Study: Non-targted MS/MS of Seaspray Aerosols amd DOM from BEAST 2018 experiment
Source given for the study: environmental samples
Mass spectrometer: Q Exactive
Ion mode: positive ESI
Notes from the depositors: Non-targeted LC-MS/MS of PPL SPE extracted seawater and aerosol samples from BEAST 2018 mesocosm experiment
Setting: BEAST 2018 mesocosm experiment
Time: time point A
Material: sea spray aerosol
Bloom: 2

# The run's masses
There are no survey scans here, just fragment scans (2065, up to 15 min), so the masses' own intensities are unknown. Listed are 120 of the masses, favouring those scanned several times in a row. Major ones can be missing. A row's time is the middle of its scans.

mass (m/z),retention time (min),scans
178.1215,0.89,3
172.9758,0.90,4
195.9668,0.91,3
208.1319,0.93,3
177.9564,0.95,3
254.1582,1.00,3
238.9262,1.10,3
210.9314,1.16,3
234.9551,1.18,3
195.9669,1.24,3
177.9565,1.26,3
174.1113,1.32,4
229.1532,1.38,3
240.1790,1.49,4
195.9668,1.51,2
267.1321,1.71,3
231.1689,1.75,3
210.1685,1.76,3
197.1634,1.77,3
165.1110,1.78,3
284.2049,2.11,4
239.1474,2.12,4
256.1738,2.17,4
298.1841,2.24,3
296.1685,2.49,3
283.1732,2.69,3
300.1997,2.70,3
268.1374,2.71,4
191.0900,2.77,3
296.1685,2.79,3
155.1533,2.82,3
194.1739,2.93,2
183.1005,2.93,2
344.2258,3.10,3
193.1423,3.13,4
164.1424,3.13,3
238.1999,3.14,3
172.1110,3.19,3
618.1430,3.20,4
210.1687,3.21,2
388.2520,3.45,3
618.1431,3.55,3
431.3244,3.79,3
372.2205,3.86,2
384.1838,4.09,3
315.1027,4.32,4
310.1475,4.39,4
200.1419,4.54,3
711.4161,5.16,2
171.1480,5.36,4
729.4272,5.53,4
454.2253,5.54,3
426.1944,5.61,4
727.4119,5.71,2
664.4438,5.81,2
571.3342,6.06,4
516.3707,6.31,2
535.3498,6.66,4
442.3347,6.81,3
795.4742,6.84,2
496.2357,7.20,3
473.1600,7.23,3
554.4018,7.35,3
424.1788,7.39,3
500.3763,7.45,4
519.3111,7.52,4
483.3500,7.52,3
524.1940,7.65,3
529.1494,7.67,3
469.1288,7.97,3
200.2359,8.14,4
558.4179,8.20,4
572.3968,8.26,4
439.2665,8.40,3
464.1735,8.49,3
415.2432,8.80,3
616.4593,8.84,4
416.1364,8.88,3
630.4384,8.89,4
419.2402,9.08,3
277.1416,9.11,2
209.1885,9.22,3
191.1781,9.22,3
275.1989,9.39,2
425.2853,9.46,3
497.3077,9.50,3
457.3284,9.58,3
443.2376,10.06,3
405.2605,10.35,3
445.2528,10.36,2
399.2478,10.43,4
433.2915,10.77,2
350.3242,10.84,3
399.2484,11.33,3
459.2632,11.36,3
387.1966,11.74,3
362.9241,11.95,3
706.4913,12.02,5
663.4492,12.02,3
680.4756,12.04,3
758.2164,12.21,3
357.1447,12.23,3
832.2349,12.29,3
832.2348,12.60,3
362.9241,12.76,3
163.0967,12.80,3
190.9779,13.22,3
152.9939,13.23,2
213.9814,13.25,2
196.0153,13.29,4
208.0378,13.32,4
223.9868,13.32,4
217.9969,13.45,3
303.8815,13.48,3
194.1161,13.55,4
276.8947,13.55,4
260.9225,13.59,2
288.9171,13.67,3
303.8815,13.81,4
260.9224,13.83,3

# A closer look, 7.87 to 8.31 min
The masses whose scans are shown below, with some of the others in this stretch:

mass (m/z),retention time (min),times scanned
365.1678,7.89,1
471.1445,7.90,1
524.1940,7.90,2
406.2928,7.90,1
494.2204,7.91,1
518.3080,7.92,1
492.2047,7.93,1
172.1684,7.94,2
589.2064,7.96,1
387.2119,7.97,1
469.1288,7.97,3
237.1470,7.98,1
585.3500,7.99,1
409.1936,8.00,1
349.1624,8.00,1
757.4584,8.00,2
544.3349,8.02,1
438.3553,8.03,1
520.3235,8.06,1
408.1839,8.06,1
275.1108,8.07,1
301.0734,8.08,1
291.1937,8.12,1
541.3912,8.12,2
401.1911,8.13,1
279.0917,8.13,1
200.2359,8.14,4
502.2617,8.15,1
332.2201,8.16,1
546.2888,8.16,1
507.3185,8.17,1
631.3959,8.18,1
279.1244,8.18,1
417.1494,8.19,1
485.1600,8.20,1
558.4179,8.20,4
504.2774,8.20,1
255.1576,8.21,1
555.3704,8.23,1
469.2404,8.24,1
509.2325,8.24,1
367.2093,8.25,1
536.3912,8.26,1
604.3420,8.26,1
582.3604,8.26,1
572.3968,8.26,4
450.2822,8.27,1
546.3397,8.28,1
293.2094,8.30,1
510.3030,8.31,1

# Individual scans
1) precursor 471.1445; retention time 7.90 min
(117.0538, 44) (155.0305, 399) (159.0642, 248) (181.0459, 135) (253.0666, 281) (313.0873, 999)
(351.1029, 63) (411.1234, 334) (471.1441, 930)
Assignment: Likely formula C19H28O12 ([M+Na]+, ion C19H28NaO12+). Estimated probability 0.99.
Annotated peaks: 471.1441 = C19H28NaO12+ precursor | 411.1234 = C17H24NaO10+ (C2H4O2 lost) | 351.1029 = C15H20NaO8+ (C4H8O4 lost) | 313.0873 = C12H18NaO8+ (C7H10O4 lost) | 253.0666 = C10H14NaO6+ | 181.0459 = C7H10NaO4+ | 159.0642 = C7H11O4+ | 155.0305 = C5H8NaO4+ | 117.0538 = C5H9O3+

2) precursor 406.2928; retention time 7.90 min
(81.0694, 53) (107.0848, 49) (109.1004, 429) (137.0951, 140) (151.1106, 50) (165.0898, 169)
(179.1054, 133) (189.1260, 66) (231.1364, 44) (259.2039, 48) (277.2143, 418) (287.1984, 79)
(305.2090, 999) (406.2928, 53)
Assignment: Ion formula C24H40NO4+; adduct and structure open. Estimated probability 0.94.
Annotated peaks: 406.2928 = C24H40NO4+ precursor | 305.2090 = C19H29O3+ (C5H11NO lost) | 287.1984 = C19H27O2+ (C5H13NO2 lost) | 277.2143 = C18H29O2+ (C6H11NO2 lost) | 259.2039 = C18H27O+ (C6H13NO3 lost) | 231.1364 = C15H19O2+ (C9H21NO2 lost) | 189.1260 = C13H17O+ | 179.1054 = C11H15O2+ | 165.0898 = C10H13O2+ | 151.1106 = C10H15O+ | 137.0951 = C9H13O+ | 109.1004 = C8H13+ | 107.0848 = C8H11+ | 81.0694 = C6H9+

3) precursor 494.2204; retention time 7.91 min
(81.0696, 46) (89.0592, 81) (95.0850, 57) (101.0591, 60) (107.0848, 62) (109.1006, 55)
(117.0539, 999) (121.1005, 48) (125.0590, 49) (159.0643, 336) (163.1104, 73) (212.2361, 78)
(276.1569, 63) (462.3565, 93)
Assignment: Ion formula probably C21H36NO12+. Estimated probability 0.51.
Annotated peaks: 212.2361 = C14H30N+ | 163.1104 = C11H15O+ | 159.0643 = C7H11O4+ | 125.0590 = C7H9O2+ | 121.1005 = C9H13+ | 117.0539 = C5H9O3+ | 109.1006 = C8H13+ | 107.0848 = C8H11+ | 101.0591 = C5H9O2+ | 95.0850 = C7H11+ | 89.0592 = C4H9O2+ | 81.0696 = C6H9+

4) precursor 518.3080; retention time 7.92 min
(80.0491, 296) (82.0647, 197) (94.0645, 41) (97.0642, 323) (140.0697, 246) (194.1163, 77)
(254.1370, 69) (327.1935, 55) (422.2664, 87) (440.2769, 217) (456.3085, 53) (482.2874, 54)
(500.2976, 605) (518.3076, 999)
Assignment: Ion formula C29H44NO7+; adduct and structure open. Estimated probability 0.98.
Annotated peaks: 518.3076 = C29H44NO7+ precursor | 500.2976 = C29H42NO6+ (H2O lost) | 482.2874 = C29H40NO5+ (2 H2O lost) | 456.3085 = C28H42NO4+ (CH2O3 lost) | 440.2769 = C27H38NO4+ (C2H6O3 lost) | 422.2664 = C27H36NO3+ | 327.1935 = C21H27O3+ (C8H17NO4 lost) | 254.1370 = C13H20NO4+ | 194.1163 = C11H16NO2+ | 140.0697 = C7H10NO2+ | 97.0642 = C6H9O+ | 94.0645 = C6H8N+ | 82.0647 = C5H8N+ | 80.0491 = C5H6N+

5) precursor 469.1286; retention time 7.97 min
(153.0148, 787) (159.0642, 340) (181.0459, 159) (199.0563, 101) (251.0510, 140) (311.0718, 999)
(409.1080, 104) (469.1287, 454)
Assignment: Likely formula C19H26O12 ([M+Na]+, ion C19H26NaO12+). Estimated probability 0.99.
Annotated peaks: 469.1287 = C19H26NaO12+ precursor | 409.1080 = C17H22NaO10+ (C2H4O2 lost) | 311.0718 = C12H16NaO8+ (C7H10O4 lost) | 251.0510 = C10H12NaO6+ | 199.0563 = C7H12NaO5+ | 181.0459 = C7H10NaO4+ | 159.0642 = C7H11O4+ | 153.0148 = C5H6NaO4+

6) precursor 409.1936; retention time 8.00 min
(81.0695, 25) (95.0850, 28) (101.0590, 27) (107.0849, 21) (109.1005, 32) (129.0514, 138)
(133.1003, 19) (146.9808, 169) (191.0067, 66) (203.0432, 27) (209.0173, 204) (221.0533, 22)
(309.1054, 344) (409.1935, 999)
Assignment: Level 3: related to the [M+Na]+ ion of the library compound, CCCCOCCOP(=O)(OCCOCCCC)OCCOCCC(C)O, with -C2H4 (-28.0313 Da). That gives C16H35O8P ([M+Na]+). The formula is firmer than the structure.
Annotated peaks: 409.1935 = C16H35NaO8P+ precursor | 309.1054 = C10H23NaO7P+ (C6H12O lost) | 221.0533 = C6H15NaO5P+ (C10H20O3 lost) | 209.0173 = C4H11NaO6P+ | 203.0432 = C6H13NaO4P+ | 191.0067 = C4H9NaO5P+ | 146.9808 = C2H5NaO4P+ | 129.0514 = C4H10NaO3+

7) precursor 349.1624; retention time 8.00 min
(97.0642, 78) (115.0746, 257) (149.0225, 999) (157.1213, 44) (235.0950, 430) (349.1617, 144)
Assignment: Ion formula C19H25O6+; adduct and structure open. Estimated probability 0.98.
Annotated peaks: 349.1617 = C19H25O6+ precursor | 235.0950 = C13H15O4+ (C6H10O2 lost) | 157.1213 = C9H17O2+ (C10H8O4 lost) | 149.0225 = C8H5O3+ | 115.0746 = C6H11O2+ | 97.0642 = C6H9O+

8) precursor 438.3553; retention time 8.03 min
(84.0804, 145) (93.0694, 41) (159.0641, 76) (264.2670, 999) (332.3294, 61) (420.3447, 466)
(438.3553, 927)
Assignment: Ion formula C26H48NO4+; adduct and structure open. Estimated probability 0.99.
Annotated peaks: 438.3553 = C26H48NO4+ precursor | 420.3447 = C26H46NO3+ (H2O lost) | 332.3294 = C23H42N+ (C3H6O4 lost) | 264.2670 = C18H34N+ (C8H14O4 lost) | 159.0641 = C7H11O4+ | 93.0694 = C7H9+ | 84.0804 = C5H10N+

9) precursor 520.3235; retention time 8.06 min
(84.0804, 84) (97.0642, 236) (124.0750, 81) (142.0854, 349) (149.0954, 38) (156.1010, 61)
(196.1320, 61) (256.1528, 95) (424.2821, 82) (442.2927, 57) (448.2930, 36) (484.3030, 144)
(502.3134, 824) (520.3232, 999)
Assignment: Ion formula C29H46NO7+; adduct and structure open. Estimated probability 0.93.
Annotated peaks: 520.3232 = C29H46NO7+ precursor | 502.3134 = C29H44NO6+ (H2O lost) | 484.3030 = C29H42NO5+ (2 H2O lost) | 442.2927 = C27H40NO4+ (C2H6O3 lost) | 424.2821 = C27H38NO3+ | 256.1528 = C13H22NO4+ | 196.1320 = C11H18NO2+ | 156.1010 = C8H14NO2+ | 149.0954 = C10H13O+ | 142.0854 = C7H12NO2+ | 124.0750 = C7H10NO+ | 97.0642 = C6H9O+ | 84.0804 = C5H10N+

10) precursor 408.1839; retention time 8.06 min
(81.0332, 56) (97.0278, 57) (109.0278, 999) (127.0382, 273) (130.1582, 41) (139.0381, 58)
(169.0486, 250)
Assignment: Likely formula C17H26O10 ([M+NH4]+, ion C17H30NO10+). Estimated probability 1.00. Likely class: Carboxylic acids and derivatives.
Annotated peaks: 169.0486 = C8H9O4+ | 139.0381 = C7H7O3+ | 127.0382 = C6H7O3+ | 109.0278 = C6H5O2+ | 97.0278 = C5H5O2+ | 81.0332 = C5H5O+
Ranked candidates for C17H26O10 [M+NH4]+: 12% CC(=O)OCC1OC(OC(C)C)C(OC(C)=O)C(OC(C)=O)C1OC(C)=O | 4% (3,4,5-triacetyloxy-6-propoxyoxan-2-yl)methyl acetate, CCCOC1OC(COC(C)=O)C(OC(C)=O)C(OC(C)=O)C1OC(C)=O | 84% not listed

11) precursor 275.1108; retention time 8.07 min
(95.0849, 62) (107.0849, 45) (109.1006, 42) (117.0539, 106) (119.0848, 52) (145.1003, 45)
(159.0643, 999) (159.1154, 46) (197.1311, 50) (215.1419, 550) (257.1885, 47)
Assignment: Ion formula probably C12H19O7+. Estimated probability 0.70.
Annotated peaks: 159.0643 = C7H11O4+ (C5H8O3 lost) | 145.1003 = C11H13+ | 119.0848 = C9H11+ (C3H8O7 lost) | 117.0539 = C5H9O3+ (C7H10O4 lost) | 109.1006 = C8H13+ (C4H6O7 lost) | 107.0849 = C8H11+ (C4H8O7 lost) | 95.0849 = C7H11+ (C5H8O7 lost)
Ranked candidates for C12H18O7 [M+H]+: 17% 2,3-diacetyloxypropyl 4-oxopentanoate, CC(=O)CCC(=O)OCC(COC(C)=O)OC(C)=O | 9% CC(=O)CCC(=O)OC(COC(C)=O)COC(C)=O (in silico) | 74% not listed

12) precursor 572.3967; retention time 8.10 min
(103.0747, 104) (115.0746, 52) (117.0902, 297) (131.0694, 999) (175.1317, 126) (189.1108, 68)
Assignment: Likely formula C27H54O11 ([M+NH4]+, ion C27H58NO11+). Estimated probability 0.99.
Annotated peaks: 189.1108 = C9H17O4+ | 175.1317 = C9H19O3+ | 131.0694 = C6H11O3+ | 117.0902 = C6H13O2+ | 115.0746 = C6H11O2+ | 103.0747 = C5H11O2+
Ranked candidates for C27H54O11 [M+NH4]+: 21% CC(O)COC(C)COC(C)COC(C)COC(C)COC(C)COC(C)COC(C)COC(C)C(=O)O (in silico) | 6% CC(O)COC(C)COC(C)COC(C)C(=O)OC(C)COC(C)COC(C)COC(C)COC(C)CO | 4% CC(O)COC(C)COC(C)COC(C)COC(C)COC(C)COC(C)COC(C)COCCC(=O)O | 69% not listed

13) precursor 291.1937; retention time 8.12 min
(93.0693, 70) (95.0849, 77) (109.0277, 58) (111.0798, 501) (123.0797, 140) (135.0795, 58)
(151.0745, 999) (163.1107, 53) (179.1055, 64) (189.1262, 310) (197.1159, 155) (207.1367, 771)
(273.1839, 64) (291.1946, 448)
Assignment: Ion formula C18H27O3+; adduct and structure open. Estimated probability 0.99.
Annotated peaks: 291.1946 = C18H27O3+ precursor | 273.1839 = C18H25O2+ (H2O lost) | 207.1367 = C13H19O2+ (C5H8O lost) | 197.1159 = C11H17O3+ (C7H10 lost) | 189.1262 = C13H17O+ (C5H10O2 lost) | 179.1055 = C11H15O2+ (C7H12O lost) | 163.1107 = C11H15O+ (C7H12O2 lost) | 151.0745 = C9H11O2+ (C9H16O lost) | 135.0795 = C9H11O+ (C9H16O2 lost) | 123.0797 = C8H11O+ (C10H16O2 lost) | 111.0798 = C7H11O+ (C11H16O2 lost) | 109.0277 = C6H5O2+ (C12H22O lost) | 95.0849 = C7H11+ (C11H16O3 lost) | 93.0693 = C7H9+ (C11H18O3 lost)

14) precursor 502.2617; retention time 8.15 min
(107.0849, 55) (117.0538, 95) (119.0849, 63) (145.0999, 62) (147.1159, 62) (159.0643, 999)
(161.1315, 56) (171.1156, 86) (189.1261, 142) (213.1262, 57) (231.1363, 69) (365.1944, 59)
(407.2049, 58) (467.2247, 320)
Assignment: Likely formula C24H36O10 ([M+NH4]+, ion C24H40NO10+). Estimated probability 0.98.
Annotated peaks: 467.2247 = C24H35O9+ (H2O + NH3 lost) | 407.2049 = C22H31O7+ | 365.1944 = C20H29O6+ (C4H11NO4 lost) | 231.1363 = C15H19O2+ | 213.1262 = C15H17O+ | 189.1261 = C13H17O+ | 171.1156 = C13H15+ | 161.1315 = C12H17+ | 159.0643 = C7H11O4+ | 147.1159 = C11H15+ | 145.0999 = C11H13+ | 119.0849 = C9H11+ | 117.0538 = C5H9O3+ | 107.0849 = C8H11+

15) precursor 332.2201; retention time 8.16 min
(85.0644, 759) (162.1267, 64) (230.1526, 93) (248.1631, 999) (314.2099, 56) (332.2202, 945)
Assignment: Ion formula C20H30NO3+; adduct and structure open. Estimated probability 1.00.
Annotated peaks: 332.2202 = C20H30NO3+ precursor | 314.2099 = C20H28NO2+ (H2O lost) | 248.1631 = C15H22NO2+ (C5H8O lost) | 230.1526 = C15H20NO+ (C5H10O2 lost) | 162.1267 = C11H16N+ (C9H14O3 lost) | 85.0644 = C5H9O+

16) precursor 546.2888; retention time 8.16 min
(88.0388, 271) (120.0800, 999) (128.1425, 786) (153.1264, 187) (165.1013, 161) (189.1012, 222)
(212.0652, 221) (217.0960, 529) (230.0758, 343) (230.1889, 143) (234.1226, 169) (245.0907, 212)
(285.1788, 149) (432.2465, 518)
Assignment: Likely formula C27H39N5O7 ([M+H]+, ion C27H40N5O7+). Estimated probability 0.98.
Annotated peaks: 432.2465 = C23H34N3O5+ (C4H6N2O2 lost) | 285.1788 = C14H25N2O4+ | 245.0907 = C13H13N2O3+ | 234.1226 = C12H16N3O2+ | 230.1889 = C16H24N+ | 230.0758 = C8H12N3O5+ | 217.0960 = C12H13N2O2+ | 212.0652 = C8H10N3O4+ | 189.1012 = C11H13N2O+ | 165.1013 = C9H13N2O+ | 153.1264 = C10H17O+ | 128.1425 = C8H18N+ | 120.0800 = C8H10N+ | 88.0388 = C3H6NO2+

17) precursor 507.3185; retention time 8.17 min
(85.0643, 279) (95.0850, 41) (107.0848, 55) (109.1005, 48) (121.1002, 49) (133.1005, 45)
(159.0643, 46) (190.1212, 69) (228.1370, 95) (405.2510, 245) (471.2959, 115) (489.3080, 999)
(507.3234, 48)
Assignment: Likely formula C31H42N2O4 ([M+H]+, ion C31H43N2O4+). Estimated probability 0.82.
Annotated peaks: 507.3234 = C31H43N2O4+ precursor | 489.3080 = C31H41N2O3+ (H2O lost) | 471.2959 = C31H39N2O2+ (2 H2O lost) | 405.2510 = C26H33N2O2+ (C5H10O2 lost) | 228.1370 = C15H18NO+ | 190.1212 = C12H16NO+ | 159.0643 = C7H11O4+ | 133.1005 = C10H13+ | 121.1002 = C9H13+ | 109.1005 = C8H13+ | 107.0848 = C8H11+ | 95.0850 = C7H11+ | 85.0643 = C5H9O+

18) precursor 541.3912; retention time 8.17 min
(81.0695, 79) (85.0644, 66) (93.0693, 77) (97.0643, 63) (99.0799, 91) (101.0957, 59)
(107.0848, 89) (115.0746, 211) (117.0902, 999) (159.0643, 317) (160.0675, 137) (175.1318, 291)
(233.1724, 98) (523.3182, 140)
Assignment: [M+H]+ of C27H56O10, probably PPG (9), CC(O)COC(C)COC(C)COC(C)COC(C)COC(C)COC(C)COC(C)COC(C)CO. A better scan would help confirm this. Estimated probability 0.78.
Annotated peaks: 233.1724 = C12H25O4+ | 175.1318 = C9H19O3+ | 159.0643 = C7H11O4+ | 117.0902 = C6H13O2+ | 115.0746 = C6H11O2+ | 107.0848 = C8H11+ | 101.0957 = C6H13O+ | 99.0799 = C6H11O+ | 97.0643 = C6H9O+ | 93.0693 = C7H9+ | 85.0644 = C5H9O+ | 81.0695 = C6H9+
Ranked candidates for C27H56O10 [M+H]+: 78% PPG (9), CC(O)COC(C)COC(C)COC(C)COC(C)COC(C)COC(C)COC(C)COC(C)CO | 22% not listed

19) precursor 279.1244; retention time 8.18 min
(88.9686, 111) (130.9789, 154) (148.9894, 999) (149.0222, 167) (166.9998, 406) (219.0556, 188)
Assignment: Likely formula C12H22O5S ([M+H]+, ion C12H23O5S+). Estimated probability 0.72.
Annotated peaks: 166.9998 = C4H7O5S+ (C8H16 lost) | 148.9894 = C4H5O4S+ (C8H18O lost) | 130.9789 = C4H3O3S+ | 88.9686 = C2HO2S+ (C10H22O3 lost)
Ranked candidates for C12H22O5S [M+H]+: 18% CC(C)(C)OC(=O)CS(=O)CC(=O)OC(C)(C)C | 82% not listed

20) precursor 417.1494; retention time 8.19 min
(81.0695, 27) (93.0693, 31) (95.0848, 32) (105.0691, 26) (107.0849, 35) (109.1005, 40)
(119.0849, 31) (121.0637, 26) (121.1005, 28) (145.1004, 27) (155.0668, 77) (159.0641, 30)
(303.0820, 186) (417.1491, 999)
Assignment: Likely formula C20H26O8 ([M+Na]+, ion C20H26NaO8+). Estimated probability 0.96.
Annotated peaks: 417.1491 = C20H26NaO8+ precursor | 303.0820 = C14H16NaO6+ (C6H10O2 lost) | 159.0641 = C7H11O4+ | 155.0668 = C6H12NaO3+ | 145.1004 = C11H13+ | 121.1005 = C9H13+ | 121.0637 = C8H9O+ | 119.0849 = C9H11+ | 109.1005 = C8H13+ | 107.0849 = C8H11+ | 105.0691 = C8H9+ | 95.0848 = C7H11+ | 93.0693 = C7H9+ | 81.0695 = C6H9+
Ranked candidates for C20H26O8 [M+Na]+: 14% 6-[2-(5-carboxypentoxycarbonyl)benzoyl]oxyhexanoic acid, O=C(O)CCCCCOC(=O)c1ccccc1C(=O)OCCCCCC(=O)O | 86% not listed

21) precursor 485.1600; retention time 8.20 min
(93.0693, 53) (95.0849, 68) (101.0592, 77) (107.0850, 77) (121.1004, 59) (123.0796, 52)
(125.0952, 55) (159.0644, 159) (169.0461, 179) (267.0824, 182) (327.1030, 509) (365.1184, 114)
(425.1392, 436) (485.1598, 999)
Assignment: Likely formula C20H30O12 ([M+Na]+, ion C20H30NaO12+). Estimated probability 0.99.
Annotated peaks: 485.1598 = C20H30NaO12+ precursor | 425.1392 = C18H26NaO10+ (C2H4O2 lost) | 365.1184 = C16H22NaO8+ (C4H8O4 lost) | 327.1030 = C13H20NaO8+ (C7H10O4 lost) | 267.0824 = C11H16NaO6+ | 169.0461 = C6H10NaO4+ | 159.0644 = C7H11O4+ | 125.0952 = C8H13O+ | 123.0796 = C8H11O+ | 121.1004 = C9H13+ | 107.0850 = C8H11+ | 101.0592 = C5H9O2+ | 95.0849 = C7H11+ | 93.0693 = C7H9+

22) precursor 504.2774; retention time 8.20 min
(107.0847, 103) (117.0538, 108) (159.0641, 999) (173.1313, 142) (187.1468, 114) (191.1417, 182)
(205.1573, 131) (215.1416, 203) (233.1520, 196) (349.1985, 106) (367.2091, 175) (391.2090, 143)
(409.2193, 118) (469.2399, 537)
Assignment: Likely formula C24H38O10 ([M+NH4]+, ion C24H42NO10+). Estimated probability 0.99.
Annotated peaks: 469.2399 = C24H37O9+ (H2O + NH3 lost) | 409.2193 = C22H33O7+ | 391.2090 = C22H31O6+ | 367.2091 = C20H31O6+ (C4H11NO4 lost) | 233.1520 = C15H21O2+ | 215.1416 = C15H19O+ | 205.1573 = C14H21O+ | 191.1417 = C13H19O+ | 187.1468 = C14H19+ | 173.1313 = C13H17+ | 159.0641 = C7H11O4+ | 117.0538 = C5H9O3+ | 107.0847 = C8H11+

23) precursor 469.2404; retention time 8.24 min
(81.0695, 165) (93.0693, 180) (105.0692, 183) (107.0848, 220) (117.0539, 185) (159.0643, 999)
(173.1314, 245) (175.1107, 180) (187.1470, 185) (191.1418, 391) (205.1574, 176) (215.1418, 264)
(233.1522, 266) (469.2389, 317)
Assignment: Comes out with scan 22, and the two masses fit one molecule, C24H38O10, as [M+NH4]+ there and [M+H-H2O]+ here. The ion is then C24H37O9+.
Annotated peaks: 469.2389 = C24H37O9+ precursor | 233.1522 = C15H21O2+ | 215.1418 = C15H19O+ | 205.1574 = C14H21O+ | 191.1418 = C13H19O+ | 187.1470 = C14H19+ | 175.1107 = C12H15O+ | 173.1314 = C13H17+ | 159.0643 = C7H11O4+ | 117.0539 = C5H9O3+ | 107.0848 = C8H11+ | 105.0692 = C8H9+ | 93.0693 = C7H9+ | 81.0695 = C6H9+

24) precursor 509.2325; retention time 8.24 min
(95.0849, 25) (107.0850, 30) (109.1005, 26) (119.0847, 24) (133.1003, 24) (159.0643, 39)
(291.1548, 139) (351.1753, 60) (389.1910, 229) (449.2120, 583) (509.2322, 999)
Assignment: Appears at about the same time as scan 22, and together they fit one molecule, C24H38O10, as [M+NH4]+ there and [M+Na]+ here. That would make the ion C24H38NaO10+.
Annotated peaks: 509.2322 = C24H38NaO10+ precursor | 449.2120 = C22H34NaO8+ (C2H4O2 lost) | 389.1910 = C20H30NaO6+ (C4H8O4 lost) | 351.1753 = C17H28NaO6+ (C7H10O4 lost) | 291.1548 = C15H24NaO4+ | 159.0643 = C7H11O4+ | 133.1003 = C10H13+ | 119.0847 = C9H11+ | 109.1005 = C8H13+ | 107.0850 = C8H11+ | 95.0849 = C7H11+

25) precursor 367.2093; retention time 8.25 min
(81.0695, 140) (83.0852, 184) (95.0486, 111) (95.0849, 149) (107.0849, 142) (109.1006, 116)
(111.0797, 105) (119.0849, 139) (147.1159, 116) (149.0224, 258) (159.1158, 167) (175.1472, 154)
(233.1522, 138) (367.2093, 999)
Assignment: Ion formula C20H31O6+; adduct and structure open. Estimated probability 0.90. Likely class: Prenol lipids.
Annotated peaks: 367.2093 = C20H31O6+ precursor | 233.1522 = C15H21O2+ (C5H10O4 lost) | 175.1472 = C13H19+ (C7H12O6 lost) | 159.1158 = C12H15+ | 149.0224 = C8H5O3+ | 147.1159 = C11H15+ | 119.0849 = C9H11+ | 111.0797 = C7H11O+ | 109.1006 = C8H13+ | 107.0849 = C8H11+ | 95.0849 = C7H11+ | 95.0486 = C6H7O+ | 83.0852 = C6H11+ | 81.0695 = C6H9+

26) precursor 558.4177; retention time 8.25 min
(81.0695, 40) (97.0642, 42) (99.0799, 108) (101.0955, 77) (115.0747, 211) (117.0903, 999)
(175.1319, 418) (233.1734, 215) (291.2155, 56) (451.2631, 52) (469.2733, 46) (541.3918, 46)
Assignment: Comes out with scan 18, and together they fit one molecule, C27H56O10, as [M+H]+ there and [M+NH4]+ here. Tentatively PPG (9), CC(O)COC(C)COC(C)COC(C)COC(C)COC(C)COC(C)COC(C)COC(C)CO (C27H56O10, [M+NH4]+). Estimated probability 0.66.
Annotated peaks: 541.3918 = C27H57O10+ (NH3 lost) | 291.2155 = C15H31O5+ | 233.1734 = C12H25O4+ | 175.1319 = C9H19O3+ | 117.0903 = C6H13O2+ | 115.0747 = C6H11O2+ | 101.0955 = C6H13O+ | 99.0799 = C6H11O+ | 97.0642 = C6H9O+ | 81.0695 = C6H9+
Ranked candidates for C27H56O10 [M+NH4]+: 66% PPG (9), CC(O)COC(C)COC(C)COC(C)COC(C)COC(C)COC(C)COC(C)COC(C)CO | 34% not listed

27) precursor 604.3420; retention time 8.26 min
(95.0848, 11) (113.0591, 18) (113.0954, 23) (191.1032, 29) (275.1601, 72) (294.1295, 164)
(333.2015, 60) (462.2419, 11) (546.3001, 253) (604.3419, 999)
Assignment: Ion formula C31H51NNaO9+; adduct and structure open. This ion alone may not settle the call. Estimated probability 0.91.
Annotated peaks: 604.3419 = C31H51NNaO9+ precursor | 546.3001 = C28H45NNaO8+ (C3H6O lost) | 462.2419 = C23H37NNaO7+ (C8H14O2 lost) | 333.2015 = C18H30NaO4+ | 294.1295 = C13H21NNaO5+ | 275.1601 = C15H24NaO3+ | 191.1032 = C10H16NaO2+ | 113.0954 = C7H13O+ | 113.0591 = C6H9O2+ | 95.0848 = C7H11+

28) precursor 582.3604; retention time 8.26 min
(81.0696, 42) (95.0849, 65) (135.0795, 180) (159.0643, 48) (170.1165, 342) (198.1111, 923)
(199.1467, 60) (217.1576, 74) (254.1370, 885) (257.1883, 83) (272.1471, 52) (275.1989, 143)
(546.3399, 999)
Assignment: Ion formula C31H52NO9+; adduct and structure open. Estimated probability 0.93.
Annotated peaks: 546.3399 = C31H48NO7+ (2 H2O lost) | 275.1989 = C18H27O2+ | 272.1471 = C13H22NO5+ | 257.1883 = C18H25O+ | 254.1370 = C13H20NO4+ | 217.1576 = C15H21O+ | 199.1467 = C15H19+ | 198.1111 = C10H16NO3+ | 170.1165 = C9H16NO2+ | 159.0643 = C7H11O4+ | 135.0795 = C9H11O+ | 95.0849 = C7H11+ | 81.0696 = C6H9+

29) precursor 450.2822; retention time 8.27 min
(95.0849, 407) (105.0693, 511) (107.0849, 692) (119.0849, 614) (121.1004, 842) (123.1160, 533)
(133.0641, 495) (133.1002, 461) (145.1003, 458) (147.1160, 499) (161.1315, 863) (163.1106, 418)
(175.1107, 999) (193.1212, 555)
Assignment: Ion formula C25H40NO6+; adduct and structure open. Estimated probability 0.99.
Annotated peaks: 193.1212 = C12H17O2+ | 175.1107 = C12H15O+ | 163.1106 = C11H15O+ | 161.1315 = C12H17+ | 147.1160 = C11H15+ | 145.1003 = C11H13+ | 133.1002 = C10H13+ | 133.0641 = C9H9O+ | 123.1160 = C9H15+ | 121.1004 = C9H13+ | 119.0849 = C9H11+ | 107.0849 = C8H11+ | 105.0693 = C8H9+ | 95.0849 = C7H11+

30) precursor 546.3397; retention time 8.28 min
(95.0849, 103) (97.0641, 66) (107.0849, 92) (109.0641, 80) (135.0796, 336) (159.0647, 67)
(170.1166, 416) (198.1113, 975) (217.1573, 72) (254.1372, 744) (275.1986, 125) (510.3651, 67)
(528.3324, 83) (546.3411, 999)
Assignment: Formula candidates: C31H48NO7+, score 0.83. The first would be C31H47NO7 as [M+H]+. Under C31H48NO7+: peaks explained: 275.1986 C18H27O2+, 254.1372 C13H20NO4+, 217.1573 C15H21O+, 198.1113 C10H16NO3+, 170.1166 C9H16NO2+, 159.0647 C7H11O4+, 135.0796 C9H11O+, 109.0641 C7H9O+, 107.0849 C8H11+, 97.0641 C6H9O+, 95.0849 C7H11+.

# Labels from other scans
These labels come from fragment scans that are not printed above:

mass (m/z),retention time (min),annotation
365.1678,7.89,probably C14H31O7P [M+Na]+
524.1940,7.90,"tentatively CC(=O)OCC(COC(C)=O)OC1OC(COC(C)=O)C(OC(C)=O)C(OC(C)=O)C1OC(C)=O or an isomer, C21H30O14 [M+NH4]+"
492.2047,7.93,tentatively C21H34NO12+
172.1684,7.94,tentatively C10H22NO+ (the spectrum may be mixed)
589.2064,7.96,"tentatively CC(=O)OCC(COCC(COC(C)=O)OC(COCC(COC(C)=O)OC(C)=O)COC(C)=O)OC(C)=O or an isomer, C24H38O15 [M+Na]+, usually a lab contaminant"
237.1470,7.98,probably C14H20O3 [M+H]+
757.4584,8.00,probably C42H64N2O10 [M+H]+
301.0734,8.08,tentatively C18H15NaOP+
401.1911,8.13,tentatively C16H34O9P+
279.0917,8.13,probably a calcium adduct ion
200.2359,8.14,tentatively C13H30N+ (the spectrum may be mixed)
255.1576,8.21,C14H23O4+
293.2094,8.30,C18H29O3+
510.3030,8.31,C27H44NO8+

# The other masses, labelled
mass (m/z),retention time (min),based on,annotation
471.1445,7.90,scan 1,probably C19H28O12 [M+Na]+
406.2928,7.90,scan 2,C24H40NO4+
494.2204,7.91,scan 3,tentatively C21H36NO12+
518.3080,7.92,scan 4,C29H44NO7+
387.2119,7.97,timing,probably [M+H]+ of the molecule that gives 409.1936 (C16H35O8P)
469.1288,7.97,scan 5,probably C19H26O12 [M+Na]+
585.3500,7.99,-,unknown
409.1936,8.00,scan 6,probably C16H35O8P [M+Na]+
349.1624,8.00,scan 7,C19H25O6+
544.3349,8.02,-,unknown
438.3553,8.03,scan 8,C26H48NO4+
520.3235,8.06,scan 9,C29H46NO7+
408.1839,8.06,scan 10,probably C17H26O10 [M+NH4]+
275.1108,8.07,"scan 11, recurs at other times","tentatively C12H19O7+ (perhaps background, or a peak's tail)"
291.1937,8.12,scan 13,C18H27O3+
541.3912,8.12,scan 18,"likely PPG (9), C27H56O10 [M+H]+, usually a lab contaminant"
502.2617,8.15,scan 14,probably C24H36O10 [M+NH4]+
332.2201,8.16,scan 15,C20H30NO3+
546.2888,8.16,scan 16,probably C27H39N5O7 [M+H]+
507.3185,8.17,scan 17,probably C31H42N2O4 [M+H]+
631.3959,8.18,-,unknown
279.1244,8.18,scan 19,probably C12H22O5S [M+H]+
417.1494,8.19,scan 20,probably C20H26O8 [M+Na]+
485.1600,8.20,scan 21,probably C20H30O12 [M+Na]+
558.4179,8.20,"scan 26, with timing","probably [M+NH4]+ of the molecule that gives 541.3912 (likely PPG (9)), usually a lab contaminant"
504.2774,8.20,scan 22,probably C24H38O10 [M+NH4]+
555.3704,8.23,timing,probably [M+H]+ of the molecule that gives 572.3968 (C27H54O11)
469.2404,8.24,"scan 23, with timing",probably [M+H-H2O]+ of the molecule that gives 504.2774 (C24H38O10)
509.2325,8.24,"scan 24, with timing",probably [M+Na]+ of the molecule that gives 504.2774 (C24H38O10)
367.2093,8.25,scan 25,C20H31O6+
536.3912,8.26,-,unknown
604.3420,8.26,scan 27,probably C31H51NNaO9+
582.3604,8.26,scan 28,C31H52NO9+
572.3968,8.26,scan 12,probably C27H54O11 [M+NH4]+
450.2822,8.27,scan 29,C25H40NO6+
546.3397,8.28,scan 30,unknown

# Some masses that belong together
- At 8.00 min, 2 masses probably come from one molecule, C16H35O8P: 409.1936 [M+Na]+ and 387.2119 [M+H]+.
- At 8.12 min, 2 masses probably come from one molecule, likely PPG (9) (C27H56O10), usually a lab contaminant: 541.3912 [M+H]+ and 558.4179 [M+NH4]+.
- At 8.20 min, 3 masses probably come from one molecule, C24H38O10: 504.2774 [M+NH4]+, 509.2325 [M+Na]+ and 469.2404 [M+H-H2O]+.
- At 8.26 min, 2 masses probably come from one molecule, C27H54O11: 572.3968 [M+NH4]+ and 555.3704 [M+H]+.